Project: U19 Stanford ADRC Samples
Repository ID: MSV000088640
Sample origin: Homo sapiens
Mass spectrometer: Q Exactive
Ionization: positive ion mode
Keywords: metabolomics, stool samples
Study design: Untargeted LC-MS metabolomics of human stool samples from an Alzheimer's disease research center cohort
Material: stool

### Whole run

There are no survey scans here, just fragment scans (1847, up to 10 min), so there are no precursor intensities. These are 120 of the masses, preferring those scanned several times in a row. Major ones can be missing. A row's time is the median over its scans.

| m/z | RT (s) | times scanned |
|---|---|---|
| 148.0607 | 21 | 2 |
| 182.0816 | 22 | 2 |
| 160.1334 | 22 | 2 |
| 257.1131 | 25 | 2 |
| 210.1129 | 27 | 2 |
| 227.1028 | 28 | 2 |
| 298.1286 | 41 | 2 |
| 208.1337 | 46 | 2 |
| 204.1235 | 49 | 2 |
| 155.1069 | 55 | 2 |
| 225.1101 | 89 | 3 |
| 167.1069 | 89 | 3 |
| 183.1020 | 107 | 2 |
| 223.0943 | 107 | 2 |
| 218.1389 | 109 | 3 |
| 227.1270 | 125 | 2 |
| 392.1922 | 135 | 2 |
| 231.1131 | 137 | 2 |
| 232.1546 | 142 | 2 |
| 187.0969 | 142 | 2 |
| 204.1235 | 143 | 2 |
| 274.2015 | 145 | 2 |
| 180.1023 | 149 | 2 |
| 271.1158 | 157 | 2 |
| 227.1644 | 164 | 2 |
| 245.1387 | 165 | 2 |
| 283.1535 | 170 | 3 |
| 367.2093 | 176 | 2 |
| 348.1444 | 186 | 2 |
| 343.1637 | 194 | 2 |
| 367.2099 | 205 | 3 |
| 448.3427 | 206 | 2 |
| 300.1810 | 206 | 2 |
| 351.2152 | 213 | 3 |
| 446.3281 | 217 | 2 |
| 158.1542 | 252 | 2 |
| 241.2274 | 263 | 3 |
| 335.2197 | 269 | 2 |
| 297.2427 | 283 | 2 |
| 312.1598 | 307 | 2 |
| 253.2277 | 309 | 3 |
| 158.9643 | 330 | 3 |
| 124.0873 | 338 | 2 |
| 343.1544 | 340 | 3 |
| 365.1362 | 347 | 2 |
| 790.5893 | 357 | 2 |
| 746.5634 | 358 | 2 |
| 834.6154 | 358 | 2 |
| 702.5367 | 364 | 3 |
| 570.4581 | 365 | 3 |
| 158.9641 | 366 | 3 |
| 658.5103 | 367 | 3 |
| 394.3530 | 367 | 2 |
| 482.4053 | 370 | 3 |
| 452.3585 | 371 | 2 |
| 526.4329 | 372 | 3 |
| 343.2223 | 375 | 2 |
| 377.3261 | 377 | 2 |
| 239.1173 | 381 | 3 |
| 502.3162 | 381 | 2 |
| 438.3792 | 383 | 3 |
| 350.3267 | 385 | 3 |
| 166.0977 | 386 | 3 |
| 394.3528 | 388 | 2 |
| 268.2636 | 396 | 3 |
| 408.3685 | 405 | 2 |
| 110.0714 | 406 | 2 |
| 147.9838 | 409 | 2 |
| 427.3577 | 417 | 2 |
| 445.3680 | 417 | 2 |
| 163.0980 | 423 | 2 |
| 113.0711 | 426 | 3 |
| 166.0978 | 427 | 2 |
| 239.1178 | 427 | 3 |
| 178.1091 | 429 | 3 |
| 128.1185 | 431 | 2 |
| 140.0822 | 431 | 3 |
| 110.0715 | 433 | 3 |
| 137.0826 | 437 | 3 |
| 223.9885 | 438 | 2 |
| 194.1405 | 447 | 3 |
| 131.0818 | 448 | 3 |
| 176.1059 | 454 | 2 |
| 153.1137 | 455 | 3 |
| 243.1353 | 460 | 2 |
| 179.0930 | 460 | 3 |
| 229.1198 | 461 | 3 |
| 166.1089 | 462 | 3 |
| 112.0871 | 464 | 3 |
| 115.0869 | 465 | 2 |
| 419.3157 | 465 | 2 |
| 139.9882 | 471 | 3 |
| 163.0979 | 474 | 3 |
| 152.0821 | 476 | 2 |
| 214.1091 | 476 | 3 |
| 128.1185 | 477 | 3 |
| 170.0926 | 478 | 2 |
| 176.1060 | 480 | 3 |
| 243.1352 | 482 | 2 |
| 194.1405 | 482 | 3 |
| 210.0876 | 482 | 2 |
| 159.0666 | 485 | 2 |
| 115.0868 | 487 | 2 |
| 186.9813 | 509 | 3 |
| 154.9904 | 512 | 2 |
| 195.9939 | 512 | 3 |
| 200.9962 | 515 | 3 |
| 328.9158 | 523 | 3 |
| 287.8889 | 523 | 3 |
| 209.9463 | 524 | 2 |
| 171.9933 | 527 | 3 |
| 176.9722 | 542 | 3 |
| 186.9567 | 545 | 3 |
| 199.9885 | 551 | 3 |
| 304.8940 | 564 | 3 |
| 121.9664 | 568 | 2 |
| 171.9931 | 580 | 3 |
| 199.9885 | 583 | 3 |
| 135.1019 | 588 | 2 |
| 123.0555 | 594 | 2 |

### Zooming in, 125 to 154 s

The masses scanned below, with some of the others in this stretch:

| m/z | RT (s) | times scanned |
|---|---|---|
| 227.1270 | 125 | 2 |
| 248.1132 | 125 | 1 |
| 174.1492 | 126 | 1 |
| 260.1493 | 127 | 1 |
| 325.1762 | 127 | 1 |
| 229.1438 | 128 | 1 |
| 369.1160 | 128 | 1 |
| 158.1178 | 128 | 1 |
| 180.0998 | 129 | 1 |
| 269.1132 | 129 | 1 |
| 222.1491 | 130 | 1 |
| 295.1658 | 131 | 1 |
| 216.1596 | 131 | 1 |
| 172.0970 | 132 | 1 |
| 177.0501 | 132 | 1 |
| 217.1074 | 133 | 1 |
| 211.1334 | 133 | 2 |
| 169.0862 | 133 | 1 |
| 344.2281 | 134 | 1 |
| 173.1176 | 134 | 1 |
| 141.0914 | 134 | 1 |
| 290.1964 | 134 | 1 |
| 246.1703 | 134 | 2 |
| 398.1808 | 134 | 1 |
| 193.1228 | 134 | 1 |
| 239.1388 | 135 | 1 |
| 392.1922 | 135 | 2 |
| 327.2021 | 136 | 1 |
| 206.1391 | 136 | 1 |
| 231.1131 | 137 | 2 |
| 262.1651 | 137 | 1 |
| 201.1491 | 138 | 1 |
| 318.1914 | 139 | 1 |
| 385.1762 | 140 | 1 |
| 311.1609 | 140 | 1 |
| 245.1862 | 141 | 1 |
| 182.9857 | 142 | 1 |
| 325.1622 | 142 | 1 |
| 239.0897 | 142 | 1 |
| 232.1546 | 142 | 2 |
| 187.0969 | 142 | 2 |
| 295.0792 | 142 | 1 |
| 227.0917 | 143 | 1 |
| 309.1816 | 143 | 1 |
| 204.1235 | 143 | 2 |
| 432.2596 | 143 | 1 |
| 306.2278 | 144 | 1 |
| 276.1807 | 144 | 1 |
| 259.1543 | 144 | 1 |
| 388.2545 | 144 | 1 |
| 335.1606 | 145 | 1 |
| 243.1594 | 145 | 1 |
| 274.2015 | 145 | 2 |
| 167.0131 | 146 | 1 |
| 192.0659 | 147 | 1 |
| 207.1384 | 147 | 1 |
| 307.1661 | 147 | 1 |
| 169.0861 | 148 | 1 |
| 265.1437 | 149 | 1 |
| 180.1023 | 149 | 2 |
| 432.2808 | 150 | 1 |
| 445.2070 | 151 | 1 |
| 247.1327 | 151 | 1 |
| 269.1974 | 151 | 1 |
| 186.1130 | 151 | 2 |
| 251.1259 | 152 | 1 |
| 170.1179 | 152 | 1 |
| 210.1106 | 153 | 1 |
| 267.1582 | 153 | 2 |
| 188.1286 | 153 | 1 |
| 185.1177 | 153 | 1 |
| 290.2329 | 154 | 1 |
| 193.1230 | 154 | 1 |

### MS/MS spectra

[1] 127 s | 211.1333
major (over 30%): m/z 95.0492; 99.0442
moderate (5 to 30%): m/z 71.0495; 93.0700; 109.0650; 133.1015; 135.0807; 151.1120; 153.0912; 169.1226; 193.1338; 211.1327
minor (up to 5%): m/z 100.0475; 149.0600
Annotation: Composition C12H19O3+; not identified further. Confidence 1.00.
Peaks:
  71.0495 C4H7O+ loss of C8H12O2
  93.0700 C7H9+ loss of C5H10O3
  95.0492 C6H7O+ loss of C6H12O2
  99.0442 C5H7O2+ loss of C7H12O
  109.0650 C7H9O+ loss of C5H10O2
  133.1015 C10H13+ loss of C2H6O3
  135.0807 C9H11O+ loss of C3H8O2
  149.0600 C9H9O2+
  151.1120 C10H15O+ loss of C2H4O2
  153.0912 C9H13O2+ loss of C3H6O
  169.1226 C10H17O2+ loss of C2H2O
  211.1327 precursor

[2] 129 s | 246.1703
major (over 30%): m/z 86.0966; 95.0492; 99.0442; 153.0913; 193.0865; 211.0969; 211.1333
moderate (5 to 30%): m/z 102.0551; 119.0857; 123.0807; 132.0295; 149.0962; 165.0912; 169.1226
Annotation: Composition C12H24NO4+; not identified further. Confidence 0.98.
Peaks:
  95.0492 C6H7O+
  99.0442 C5H7O2+ loss of C7H17NO2
  119.0857 C9H11+
  123.0807 C8H11O+
  149.0962 C10H13O+
  153.0913 C9H13O2+
  165.0912 C10H13O2+
  169.1226 C10H17O2+ loss of C2H7NO2
  211.1333 C12H19O3+ loss of H2O + NH3

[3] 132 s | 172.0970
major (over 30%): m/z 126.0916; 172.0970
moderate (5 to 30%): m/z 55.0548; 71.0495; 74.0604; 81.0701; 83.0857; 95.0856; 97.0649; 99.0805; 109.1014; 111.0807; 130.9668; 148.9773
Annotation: Likely formula C8H13NO3 ([M+H]+, ion C8H14NO3+). Confidence 0.84.
Peaks:
  55.0548 C4H7+ loss of C4H7NO3
  71.0495 C4H7O+ loss of C4H7NO2
  74.0604 C3H8NO+ loss of C5H6O2
  81.0701 C6H9+ loss of C2H5NO3
  83.0857 C6H11+ loss of C2H3NO3
  95.0856 C7H11+ loss of CH3NO3
  97.0649 C6H9O+ loss of C2H5NO2
  99.0805 C6H11O+ loss of C2H3NO2
  111.0807 C7H11O+ loss of CH3NO2
  126.0916 C7H12NO+ loss of CH2O2
  172.0970 precursor

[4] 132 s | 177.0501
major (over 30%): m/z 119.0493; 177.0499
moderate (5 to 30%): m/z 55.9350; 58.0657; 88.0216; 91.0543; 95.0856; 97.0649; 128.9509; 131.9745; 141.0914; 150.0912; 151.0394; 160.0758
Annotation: Small ions: 91.0543 C7H7+. No confident formula. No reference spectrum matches.

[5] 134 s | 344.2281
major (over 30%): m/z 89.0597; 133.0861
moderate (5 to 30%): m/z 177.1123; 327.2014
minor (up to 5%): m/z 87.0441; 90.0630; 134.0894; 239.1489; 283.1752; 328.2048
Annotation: heptaethylene glycol, OCCOCCOCCOCCOCCOCCOCCO; C14H30O8, [M+NH4]+. No standard was run. Confidence 0.96. Likely class: Organooxygen compounds.
Peaks:
  89.0597 C4H9O2+ (*CCOCCO)
  133.0861 C6H13O3+ (*CCOCCOCCO)
  177.1123 C8H17O4+ (*CCOCCOCCOCCO)
  327.2014 C14H31O8+ loss of NH3
Possible structures for C14H30O8 [M+NH4]+ (probability):
  heptaethylene glycol, OCCOCCOCCOCCOCCOCCOCCO 96%
  none of these 4%

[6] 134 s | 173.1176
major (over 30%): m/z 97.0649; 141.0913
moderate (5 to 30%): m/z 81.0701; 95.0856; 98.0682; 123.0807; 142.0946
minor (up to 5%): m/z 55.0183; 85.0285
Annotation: Likely formula C9H16O3 ([M+H]+, ion C9H17O3+). Confidence 0.96.
Peaks:
  81.0701 C6H9+ loss of C3H8O3
  95.0856 C7H11+ loss of C2H6O3
  97.0649 C6H9O+ loss of C3H8O2
  123.0807 C8H11O+
  141.0913 C8H13O2+ loss of CH4O
Possible structures for C9H16O3 [M+H]+ (probability):
  methyl 3-(oxan-3-yl)propanoate, COC(=O)CCC1CCCOC1 11%
  none of these 89%

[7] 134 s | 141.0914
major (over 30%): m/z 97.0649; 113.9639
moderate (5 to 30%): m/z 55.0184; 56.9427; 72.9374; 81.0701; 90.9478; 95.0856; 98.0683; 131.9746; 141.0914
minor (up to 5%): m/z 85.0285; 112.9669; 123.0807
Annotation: Composition C8H13O2+; not identified further. Confidence 1.00.
Peaks:
  55.0184 C3H3O+ loss of C5H10O
  81.0701 C6H9+ loss of C2H4O2
  95.0856 C7H11+ loss of CH2O2
  97.0649 C6H9O+ loss of C2H4O
  123.0807 C8H11O+ loss of H2O
  141.0914 precursor
Possible structures for C8H12O2 [M+H]+ (probability):
  ethenyl hex-2-enoate, C=COC(=O)C=CCCC 23%
  6-ethenoxyhex-1-en-3-one, C=COCCCC(=O)C=C 7%
  CCCC=CC(=O)CC=O (in silico) 5%
  5-oxooct-6-enal, CC=CC(=O)CCCC=O 4%
  ethenyl 4-methylpent-2-enoate, C=COC(=O)C=CC(C)C 4%
  none of these 57%

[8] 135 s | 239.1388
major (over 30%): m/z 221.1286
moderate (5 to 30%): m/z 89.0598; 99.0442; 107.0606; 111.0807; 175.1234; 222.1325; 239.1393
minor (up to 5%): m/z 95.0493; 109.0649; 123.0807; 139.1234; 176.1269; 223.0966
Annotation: Likely formula C12H18N2O3 ([M+H]+, ion C12H19N2O3+). Confidence 0.94.
Peaks:
  95.0493 C6H7O+ loss of C6H12N2O2
  99.0442 C5H7O2+ loss of C7H12N2O
  107.0606 C6H7N2+ loss of C6H12O3
  109.0649 C7H9O+ loss of C5H10N2O2
  111.0807 C7H11O+ loss of C5H8N2O2
  123.0807 C8H11O+ loss of C4H8N2O2
  175.1234 C11H15N2+ loss of CH2O2 + H2O
  221.1286 C12H17N2O2+ loss of H2O
  239.1393 precursor

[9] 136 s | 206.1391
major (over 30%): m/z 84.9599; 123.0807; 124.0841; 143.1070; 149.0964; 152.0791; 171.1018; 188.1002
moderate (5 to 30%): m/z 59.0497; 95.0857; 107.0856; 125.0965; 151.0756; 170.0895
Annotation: Likely formula C9H16O4 ([M+NH4]+, ion C9H20NO4+). Confidence 0.94.
Peaks:
  59.0497 C3H7O+ loss of C6H13NO3
  95.0857 C7H11+
  107.0856 C8H11+
  123.0807 C8H11O+
  125.0965 C8H13O+
  143.1070 C8H15O2+ loss of CH5NO2
  171.1018 C9H15O3+ loss of H2O + NH3

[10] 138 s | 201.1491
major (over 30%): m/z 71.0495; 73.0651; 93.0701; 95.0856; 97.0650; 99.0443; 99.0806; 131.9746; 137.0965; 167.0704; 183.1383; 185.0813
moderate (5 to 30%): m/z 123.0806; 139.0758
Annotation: Mass differences fit H2O to 183.1383. Small ions: 99.0806 C6H11O+, 99.0443 C5H7O2+, 97.0650 C6H9O+, 95.0856 C7H11+, 73.0651 C4H9O+, 71.0495 C4H7O+. No confident formula. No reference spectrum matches.

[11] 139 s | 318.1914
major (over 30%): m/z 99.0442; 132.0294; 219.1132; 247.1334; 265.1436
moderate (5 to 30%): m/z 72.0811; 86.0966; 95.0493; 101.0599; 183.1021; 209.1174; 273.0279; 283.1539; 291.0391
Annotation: Best ion formula, uncertain: C15H28NO6+. Confidence 0.77.
Peaks:
  95.0493 C6H7O+
  99.0442 C5H7O2+
  101.0599 C5H9O2+
  183.1021 C10H15O3+ loss of C5H13NO3
  209.1174 C12H17O3+
  247.1334 C15H19O3+
  265.1436 C15H21O4+ loss of 2 H2O + NH3
  283.1539 C15H23O5+ loss of H2O + NH3

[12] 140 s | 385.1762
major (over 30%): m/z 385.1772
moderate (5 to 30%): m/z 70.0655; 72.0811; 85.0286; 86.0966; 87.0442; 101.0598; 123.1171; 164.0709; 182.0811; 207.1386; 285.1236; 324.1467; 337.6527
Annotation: Best ion formula, uncertain: C21H25N2O5+. Confidence 0.83.
Peaks:
  70.0655 C4H8N+
  72.0811 C4H10N+
  85.0286 C4H5O2+
  86.0966 C5H12N+
  87.0442 C4H7O2+
  101.0598 C5H9O2+
  123.1171 C9H15+
  164.0709 C9H10NO2+
  182.0811 C9H12NO3+
  207.1386 C13H19O2+ loss of C8H6N2O3
  285.1236 C16H17N2O3+ loss of C5H8O2
  324.1467 C19H20N2O3+•
  385.1772 precursor

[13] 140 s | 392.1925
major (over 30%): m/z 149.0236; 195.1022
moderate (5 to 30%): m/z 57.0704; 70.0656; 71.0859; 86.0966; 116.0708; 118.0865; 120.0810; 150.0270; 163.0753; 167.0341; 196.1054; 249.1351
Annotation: Likely formula C17H26O9 ([M+NH4]+, ion C17H30NO9+). Confidence 0.94.
Peaks:
  57.0704 C4H9+
  71.0859 C5H11+
  149.0236 C8H5O3+
  163.0753 C10H11O2+
  167.0341 C8H7O4+
  195.1022 C11H15O3+ loss of C6H15NO6
Possible structures for C17H26O9 [M+NH4]+ (probability):
  CCC(O)c1cc(OC)c(OC2OC(CO)C(O)C(O)C2O)c(OC)c1 26%
  none of these 74%

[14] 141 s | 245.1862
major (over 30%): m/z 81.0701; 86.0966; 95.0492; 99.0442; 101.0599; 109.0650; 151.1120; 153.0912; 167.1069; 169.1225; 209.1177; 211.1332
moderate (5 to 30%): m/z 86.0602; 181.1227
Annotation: Likely formula C12H24N2O3 ([M+H]+, ion C12H25N2O3+). Confidence 0.91. Likely class: Carboxylic acids and derivatives.
Peaks:
  81.0701 C6H9+ loss of C6H16N2O3
  86.0602 C4H8NO+ loss of C8H17NO2
  86.0966 C5H12N+ loss of C7H13NO3
  95.0492 C6H7O+
  99.0442 C5H7O2+ loss of C7H18N2O
  101.0599 C5H9O2+ loss of C7H16N2O
  109.0650 C7H9O+
  151.1120 C10H15O+
  153.0912 C9H13O2+
  167.1069 C10H15O2+
  169.1225 C10H17O2+ loss of C2H8N2O
  181.1227 C11H17O2+
Possible structures for C12H24N2O3 [M+H]+ (probability):
  H-Leu-Ile-OH, CCC(C)C(NC(=O)C(N)CC(C)C)C(=O)O 6%
  Leucylleucine, CC(C)CC(N)C(=O)NC(CC(C)C)C(=O)O 5%
  none of these 89%

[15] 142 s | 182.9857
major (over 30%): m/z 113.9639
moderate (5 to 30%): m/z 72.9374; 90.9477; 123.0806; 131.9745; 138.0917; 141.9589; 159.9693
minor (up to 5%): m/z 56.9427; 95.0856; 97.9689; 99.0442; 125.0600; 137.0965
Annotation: Likely inorganic or metal-containing ion. Confidence 0.80.

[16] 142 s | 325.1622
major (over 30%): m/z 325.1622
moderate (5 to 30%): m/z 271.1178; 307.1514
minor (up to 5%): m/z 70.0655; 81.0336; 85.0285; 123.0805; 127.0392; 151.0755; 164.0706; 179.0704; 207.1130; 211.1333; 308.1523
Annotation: Mass differences fit H2O to 307.1514. Small ions: 127.0392 C6H7O3+, 123.0805 C8H11O+, 85.0285 C4H5O2+, 81.0336 C5H5O+, 70.0655 C4H8N+. No confident formula. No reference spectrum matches.

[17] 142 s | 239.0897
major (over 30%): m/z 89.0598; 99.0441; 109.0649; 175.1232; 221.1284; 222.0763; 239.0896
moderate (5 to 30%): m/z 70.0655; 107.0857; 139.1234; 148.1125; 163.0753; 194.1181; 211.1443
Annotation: Small ions: 109.0649 C7H9O+, 107.0857 C8H11+, 99.0441 C5H7O2+, 89.0598 C4H9O2+, 70.0655 C4H8N+. No confident formula. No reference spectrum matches.

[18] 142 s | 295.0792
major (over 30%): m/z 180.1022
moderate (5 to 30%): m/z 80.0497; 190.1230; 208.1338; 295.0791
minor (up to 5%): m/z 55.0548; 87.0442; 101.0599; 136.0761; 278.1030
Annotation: Composition C12H16NaO7+; not identified further. Another ion of the same compound would help confirm this. Much of the strong signal is not assigned to this ion.

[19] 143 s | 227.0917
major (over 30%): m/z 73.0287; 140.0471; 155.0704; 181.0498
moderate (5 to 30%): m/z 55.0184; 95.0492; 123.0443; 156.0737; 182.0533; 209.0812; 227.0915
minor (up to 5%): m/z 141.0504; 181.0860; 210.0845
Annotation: Likely COc1cc(C(=O)CCO)cc(OC)c1O (C11H14O5, [M+H]+). Confidence 0.73.
Peaks:
  55.0184 C3H3O+ loss of C8H12O4
  73.0287 C3H5O2+ loss of C8H10O3
  95.0492 C6H7O+ loss of C5H8O4
  123.0443 C7H7O2+ loss of C4H8O3
  140.0471 C7H8O3+•
  155.0704 C8H11O3+ (*c1cc(OC)c(O)c(OC)c1)
  181.0498 C9H9O4+ loss of C2H6O
  181.0860 C10H13O3+ loss of CH2O2
  209.0812 C11H13O4+ loss of H2O
  227.0915 precursor
Possible structures for C11H14O5 [M+H]+ (probability):
  COc1cc(C(=O)CCO)cc(OC)c1O 73%
  none of these 27%

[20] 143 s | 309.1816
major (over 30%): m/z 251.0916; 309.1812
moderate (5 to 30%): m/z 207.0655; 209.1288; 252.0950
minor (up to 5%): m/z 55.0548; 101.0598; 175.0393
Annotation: Composition C16H25N2O4+; not identified further. This scan alone may not settle the call. Much of the strong signal is not assigned to this ion.

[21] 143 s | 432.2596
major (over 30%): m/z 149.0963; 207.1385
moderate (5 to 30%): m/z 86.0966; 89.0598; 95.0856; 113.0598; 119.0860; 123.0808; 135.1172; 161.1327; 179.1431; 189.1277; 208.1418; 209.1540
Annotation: Likely formula C21H34O8 ([M+NH4]+, ion C21H38NO8+). Confidence 0.90.
Peaks:
  89.0598 C4H9O2+
  95.0856 C7H11+
  113.0598 C6H9O2+
  119.0860 C9H11+
  123.0808 C8H11O+
  135.1172 C10H15+
  149.0963 C10H13O+
  161.1327 C12H17+
  179.1431 C12H19O+
  189.1277 C13H17O+
  207.1385 C13H19O2+
  209.1540 C13H21O2+

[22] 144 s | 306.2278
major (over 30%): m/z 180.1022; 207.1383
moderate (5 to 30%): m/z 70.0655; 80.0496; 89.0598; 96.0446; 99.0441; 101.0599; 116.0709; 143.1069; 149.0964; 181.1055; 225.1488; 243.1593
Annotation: Best ion formula, uncertain: C15H32NO5+. This scan alone may not settle the call.

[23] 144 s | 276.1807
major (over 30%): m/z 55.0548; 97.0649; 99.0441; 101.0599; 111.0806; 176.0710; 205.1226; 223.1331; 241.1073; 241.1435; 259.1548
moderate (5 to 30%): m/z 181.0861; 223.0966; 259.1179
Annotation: Composition C13H26NO5+; not identified further. Confidence 1.00.
Peaks:
  55.0548 C4H7+
  97.0649 C6H9O+ loss of C7H17NO4
  99.0441 C5H7O2+ loss of C8H19NO3
  101.0599 C5H9O2+ loss of C8H17NO3
  111.0806 C7H11O+ loss of C6H15NO4
  181.0861 C10H13O3+
  205.1226 C13H17O2+
  223.1331 C13H19O3+ loss of 2 H2O + NH3
  241.1435 C13H21O4+ loss of H2O + NH3
  259.1548 C13H23O5+ loss of NH3

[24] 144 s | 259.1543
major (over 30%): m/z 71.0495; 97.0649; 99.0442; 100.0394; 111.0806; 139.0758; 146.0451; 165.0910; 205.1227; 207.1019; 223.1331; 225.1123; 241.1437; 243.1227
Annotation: Mass differences fit H2O to 241.1437, 2 H2O to 223.1331, 3 H2O to 205.1227. Small ions: 139.0758 C8H11O2+, 111.0806 C7H11O+, 99.0442 C5H7O2+, 97.0649 C6H9O+, 71.0495 C4H7O+. No confident formula. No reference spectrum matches.

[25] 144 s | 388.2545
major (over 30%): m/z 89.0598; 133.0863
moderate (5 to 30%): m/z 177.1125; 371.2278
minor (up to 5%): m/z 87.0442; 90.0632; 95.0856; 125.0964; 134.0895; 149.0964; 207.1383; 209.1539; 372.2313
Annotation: Likely Octaethylene glycol, OCCOCCOCCOCCOCCOCCOCCOCCO (C16H34O9, [M+NH4]+). Confidence 0.89. Likely class: Organooxygen compounds.
Peaks:
  87.0442 C4H7O2+
  89.0598 C4H9O2+ (*CCOCCO)
  133.0863 C6H13O3+ (*CCOCCOCCO)
  177.1125 C8H17O4+ (*CCOCCOCCOCCO)
  209.1539 C13H21O2+
  371.2278 C16H35O9+ loss of NH3
Possible structures for C16H34O9 [M+NH4]+ (probability):
  Octaethylene glycol, OCCOCCOCCOCCOCCOCCOCCOCCO 89%
  none of these 11%

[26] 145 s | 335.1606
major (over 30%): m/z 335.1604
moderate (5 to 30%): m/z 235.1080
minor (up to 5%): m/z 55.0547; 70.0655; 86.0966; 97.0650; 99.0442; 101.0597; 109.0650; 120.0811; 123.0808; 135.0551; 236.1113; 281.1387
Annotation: Best ion formula, uncertain: C17H23N2O5+. This scan alone may not settle the call. Confidence 0.83.
Peaks:
  55.0547 C4H7+
  70.0655 C4H8N+
  86.0966 C5H12N+
  97.0650 C6H9O+
  99.0442 C5H7O2+
  101.0597 C5H9O2+
  109.0650 C7H9O+
  120.0811 C8H10N+
  123.0808 C8H11O+
  135.0551 C7H7N2O+
  235.1080 C12H15N2O3+ loss of C5H8O2
  281.1387 C15H21O5+ loss of C2H2N2
  335.1604 precursor

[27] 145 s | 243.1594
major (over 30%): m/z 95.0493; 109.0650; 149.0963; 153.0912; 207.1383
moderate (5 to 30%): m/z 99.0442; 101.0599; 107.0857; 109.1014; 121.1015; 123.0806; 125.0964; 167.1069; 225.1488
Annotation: Composition C13H23O4+; not identified further. Confidence 1.00.
Peaks:
  95.0493 C6H7O+ loss of C7H16O3
  99.0442 C5H7O2+ loss of C8H16O2
  101.0599 C5H9O2+ loss of C8H14O2
  107.0857 C8H11+ loss of C5H12O4
  109.0650 C7H9O+ loss of C6H14O3
  109.1014 C8H13+ loss of C5H10O4
  121.1015 C9H13+ loss of C4H10O4
  123.0806 C8H11O+ loss of C5H12O3
  125.0964 C8H13O+ loss of C5H10O3
  149.0963 C10H13O+
  153.0912 C9H13O2+ loss of C4H10O2
  167.1069 C10H15O2+ loss of C3H8O2
  207.1383 C13H19O2+ loss of 2 H2O
  225.1488 C13H21O3+ loss of H2O

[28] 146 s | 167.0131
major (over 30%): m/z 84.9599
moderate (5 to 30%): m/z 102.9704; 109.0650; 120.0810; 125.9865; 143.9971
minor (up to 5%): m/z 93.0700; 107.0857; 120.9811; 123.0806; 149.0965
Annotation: Likely inorganic or metal-containing ion. Confidence 0.80.

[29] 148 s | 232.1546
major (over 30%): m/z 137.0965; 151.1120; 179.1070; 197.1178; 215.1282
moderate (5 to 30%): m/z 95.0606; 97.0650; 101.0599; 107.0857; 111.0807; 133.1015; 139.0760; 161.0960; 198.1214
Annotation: Composition C11H22NO4+; not identified further. Confidence 1.00.
Peaks:
  97.0650 C6H9O+ loss of C5H13NO3
  101.0599 C5H9O2+ loss of C6H13NO2
  107.0857 C8H11+
  111.0807 C7H11O+ loss of C4H11NO3
  133.1015 C10H13+
  137.0965 C9H13O+
  139.0760 C8H11O2+
  151.1120 C10H15O+
  161.0960 C11H13O+
  179.1070 C11H15O2+ loss of 2 H2O + NH3
  197.1178 C11H17O3+ loss of H2O + NH3
  215.1282 C11H19O4+ loss of NH3

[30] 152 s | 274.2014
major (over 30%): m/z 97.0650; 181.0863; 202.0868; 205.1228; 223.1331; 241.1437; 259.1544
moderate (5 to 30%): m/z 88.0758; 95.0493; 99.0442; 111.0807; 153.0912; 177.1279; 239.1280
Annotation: Best ion formula, uncertain: C14H28NO4+. This scan alone may not settle the call.

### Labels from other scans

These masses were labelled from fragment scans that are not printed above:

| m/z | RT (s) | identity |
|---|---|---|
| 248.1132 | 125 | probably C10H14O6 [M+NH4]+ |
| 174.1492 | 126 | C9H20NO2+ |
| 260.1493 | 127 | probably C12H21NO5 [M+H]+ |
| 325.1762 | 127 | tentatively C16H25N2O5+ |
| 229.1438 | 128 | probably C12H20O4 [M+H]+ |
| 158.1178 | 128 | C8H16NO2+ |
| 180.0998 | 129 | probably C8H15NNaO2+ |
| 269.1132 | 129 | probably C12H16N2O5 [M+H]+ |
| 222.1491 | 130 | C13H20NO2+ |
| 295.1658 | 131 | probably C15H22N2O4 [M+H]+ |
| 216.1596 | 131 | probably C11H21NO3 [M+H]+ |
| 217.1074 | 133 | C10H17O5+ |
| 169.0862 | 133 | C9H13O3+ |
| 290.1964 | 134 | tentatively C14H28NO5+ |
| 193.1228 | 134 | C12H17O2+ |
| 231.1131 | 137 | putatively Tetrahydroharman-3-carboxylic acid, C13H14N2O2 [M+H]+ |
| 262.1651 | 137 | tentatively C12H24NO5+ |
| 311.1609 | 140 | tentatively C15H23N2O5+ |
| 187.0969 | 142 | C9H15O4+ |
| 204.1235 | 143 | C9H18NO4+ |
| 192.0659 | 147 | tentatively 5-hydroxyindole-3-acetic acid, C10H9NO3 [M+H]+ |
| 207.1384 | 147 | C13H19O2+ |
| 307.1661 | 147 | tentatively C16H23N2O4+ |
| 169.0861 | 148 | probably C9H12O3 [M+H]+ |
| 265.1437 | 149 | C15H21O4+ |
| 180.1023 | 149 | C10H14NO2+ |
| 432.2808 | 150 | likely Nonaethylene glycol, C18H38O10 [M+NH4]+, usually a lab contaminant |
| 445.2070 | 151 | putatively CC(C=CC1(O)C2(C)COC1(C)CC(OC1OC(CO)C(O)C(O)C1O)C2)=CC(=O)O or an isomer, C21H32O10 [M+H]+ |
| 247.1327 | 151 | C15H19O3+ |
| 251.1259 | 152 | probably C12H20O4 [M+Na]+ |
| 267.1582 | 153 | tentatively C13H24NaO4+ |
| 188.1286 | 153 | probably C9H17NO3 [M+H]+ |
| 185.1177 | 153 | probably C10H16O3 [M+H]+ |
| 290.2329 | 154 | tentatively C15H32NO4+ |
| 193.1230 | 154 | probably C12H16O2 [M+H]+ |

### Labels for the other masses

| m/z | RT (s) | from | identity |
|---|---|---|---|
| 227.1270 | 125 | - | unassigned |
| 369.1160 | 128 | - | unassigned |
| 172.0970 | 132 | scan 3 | probably C8H13NO3 [M+H]+ |
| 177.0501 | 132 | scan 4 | unassigned |
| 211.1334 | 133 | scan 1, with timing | probably [M+H-H2O]+ of the molecule that gives 229.1438 (C12H20O4) |
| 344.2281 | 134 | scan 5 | heptaethylene glycol, C14H30O8 [M+NH4]+, usually a lab contaminant |
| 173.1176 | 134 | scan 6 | probably C9H16O3 [M+H]+ |
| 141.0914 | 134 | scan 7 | C8H13O2+ |
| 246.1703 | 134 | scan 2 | C12H24NO4+ |
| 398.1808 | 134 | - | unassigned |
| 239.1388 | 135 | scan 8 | probably C12H18N2O3 [M+H]+ |
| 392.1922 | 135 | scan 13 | probably C17H26O9 [M+NH4]+ |
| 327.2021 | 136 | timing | probably [M+H]+ of the molecule that gives 344.2281 (heptaethylene glycol), usually a lab contaminant |
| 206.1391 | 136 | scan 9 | probably C9H16O4 [M+NH4]+ |
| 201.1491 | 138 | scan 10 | unassigned |
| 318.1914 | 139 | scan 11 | tentatively C15H28NO6+ |
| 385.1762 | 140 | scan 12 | tentatively C21H25N2O5+ |
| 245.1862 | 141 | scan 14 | probably C12H24N2O3 [M+H]+ |
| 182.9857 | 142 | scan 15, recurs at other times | probably an inorganic or metal-containing ion (perhaps background, or a peak's tail) |
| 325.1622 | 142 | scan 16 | unassigned |
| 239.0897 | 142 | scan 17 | unassigned |
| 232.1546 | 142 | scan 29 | C11H22NO4+ |
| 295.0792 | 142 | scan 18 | probably C12H16NaO7+ (the spectrum may be mixed) |
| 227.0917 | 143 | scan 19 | likely COc1cc(C(=O)CCO)cc(OC)c1O, C11H14O5 [M+H]+ |
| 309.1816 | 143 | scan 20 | probably C16H25N2O4+ (the spectrum may be mixed) |
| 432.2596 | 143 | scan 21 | probably C21H34O8 [M+NH4]+ |
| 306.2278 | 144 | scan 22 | tentatively C15H32NO5+ |
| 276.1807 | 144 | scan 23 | C13H26NO5+ |
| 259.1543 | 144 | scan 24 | unassigned |
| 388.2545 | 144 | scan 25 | likely Octaethylene glycol, C16H34O9 [M+NH4]+, usually a lab contaminant |
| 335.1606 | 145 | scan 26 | tentatively C17H23N2O5+ |
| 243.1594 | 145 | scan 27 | C13H23O4+ |
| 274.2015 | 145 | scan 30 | tentatively C14H28NO4+ |
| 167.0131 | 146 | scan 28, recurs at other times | probably an inorganic or metal-containing ion (perhaps background, or a peak's tail) |
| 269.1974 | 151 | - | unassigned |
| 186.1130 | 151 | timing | probably [M+NH4]+ of the molecule that gives 169.0861 (C9H12O3) |
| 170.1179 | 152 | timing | probably [M+H-H2O]+ of the molecule that gives 188.1286 (C9H17NO3) |
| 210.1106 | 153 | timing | probably [M+Na]+ of the molecule that gives 188.1286 (C9H17NO3) |

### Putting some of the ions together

- At 128 s, 2 masses probably come from one molecule, C12H20O4: 229.1438 [M+H]+ and 211.1334 [M+H-H2O]+.
- At 134 s, 2 masses probably come from one molecule, heptaethylene glycol (C14H30O8), usually a lab contaminant: 344.2281 [M+NH4]+ and 327.2021 [M+H]+.
- At 148 s, 2 masses probably come from one molecule, C9H12O3: 169.0861 [M+H]+ and 186.1130 [M+NH4]+.
- At 153 s, 3 masses probably come from one molecule, C9H17NO3: 188.1286 [M+H]+, 210.1106 [M+Na]+ and 170.1179 [M+H-H2O]+.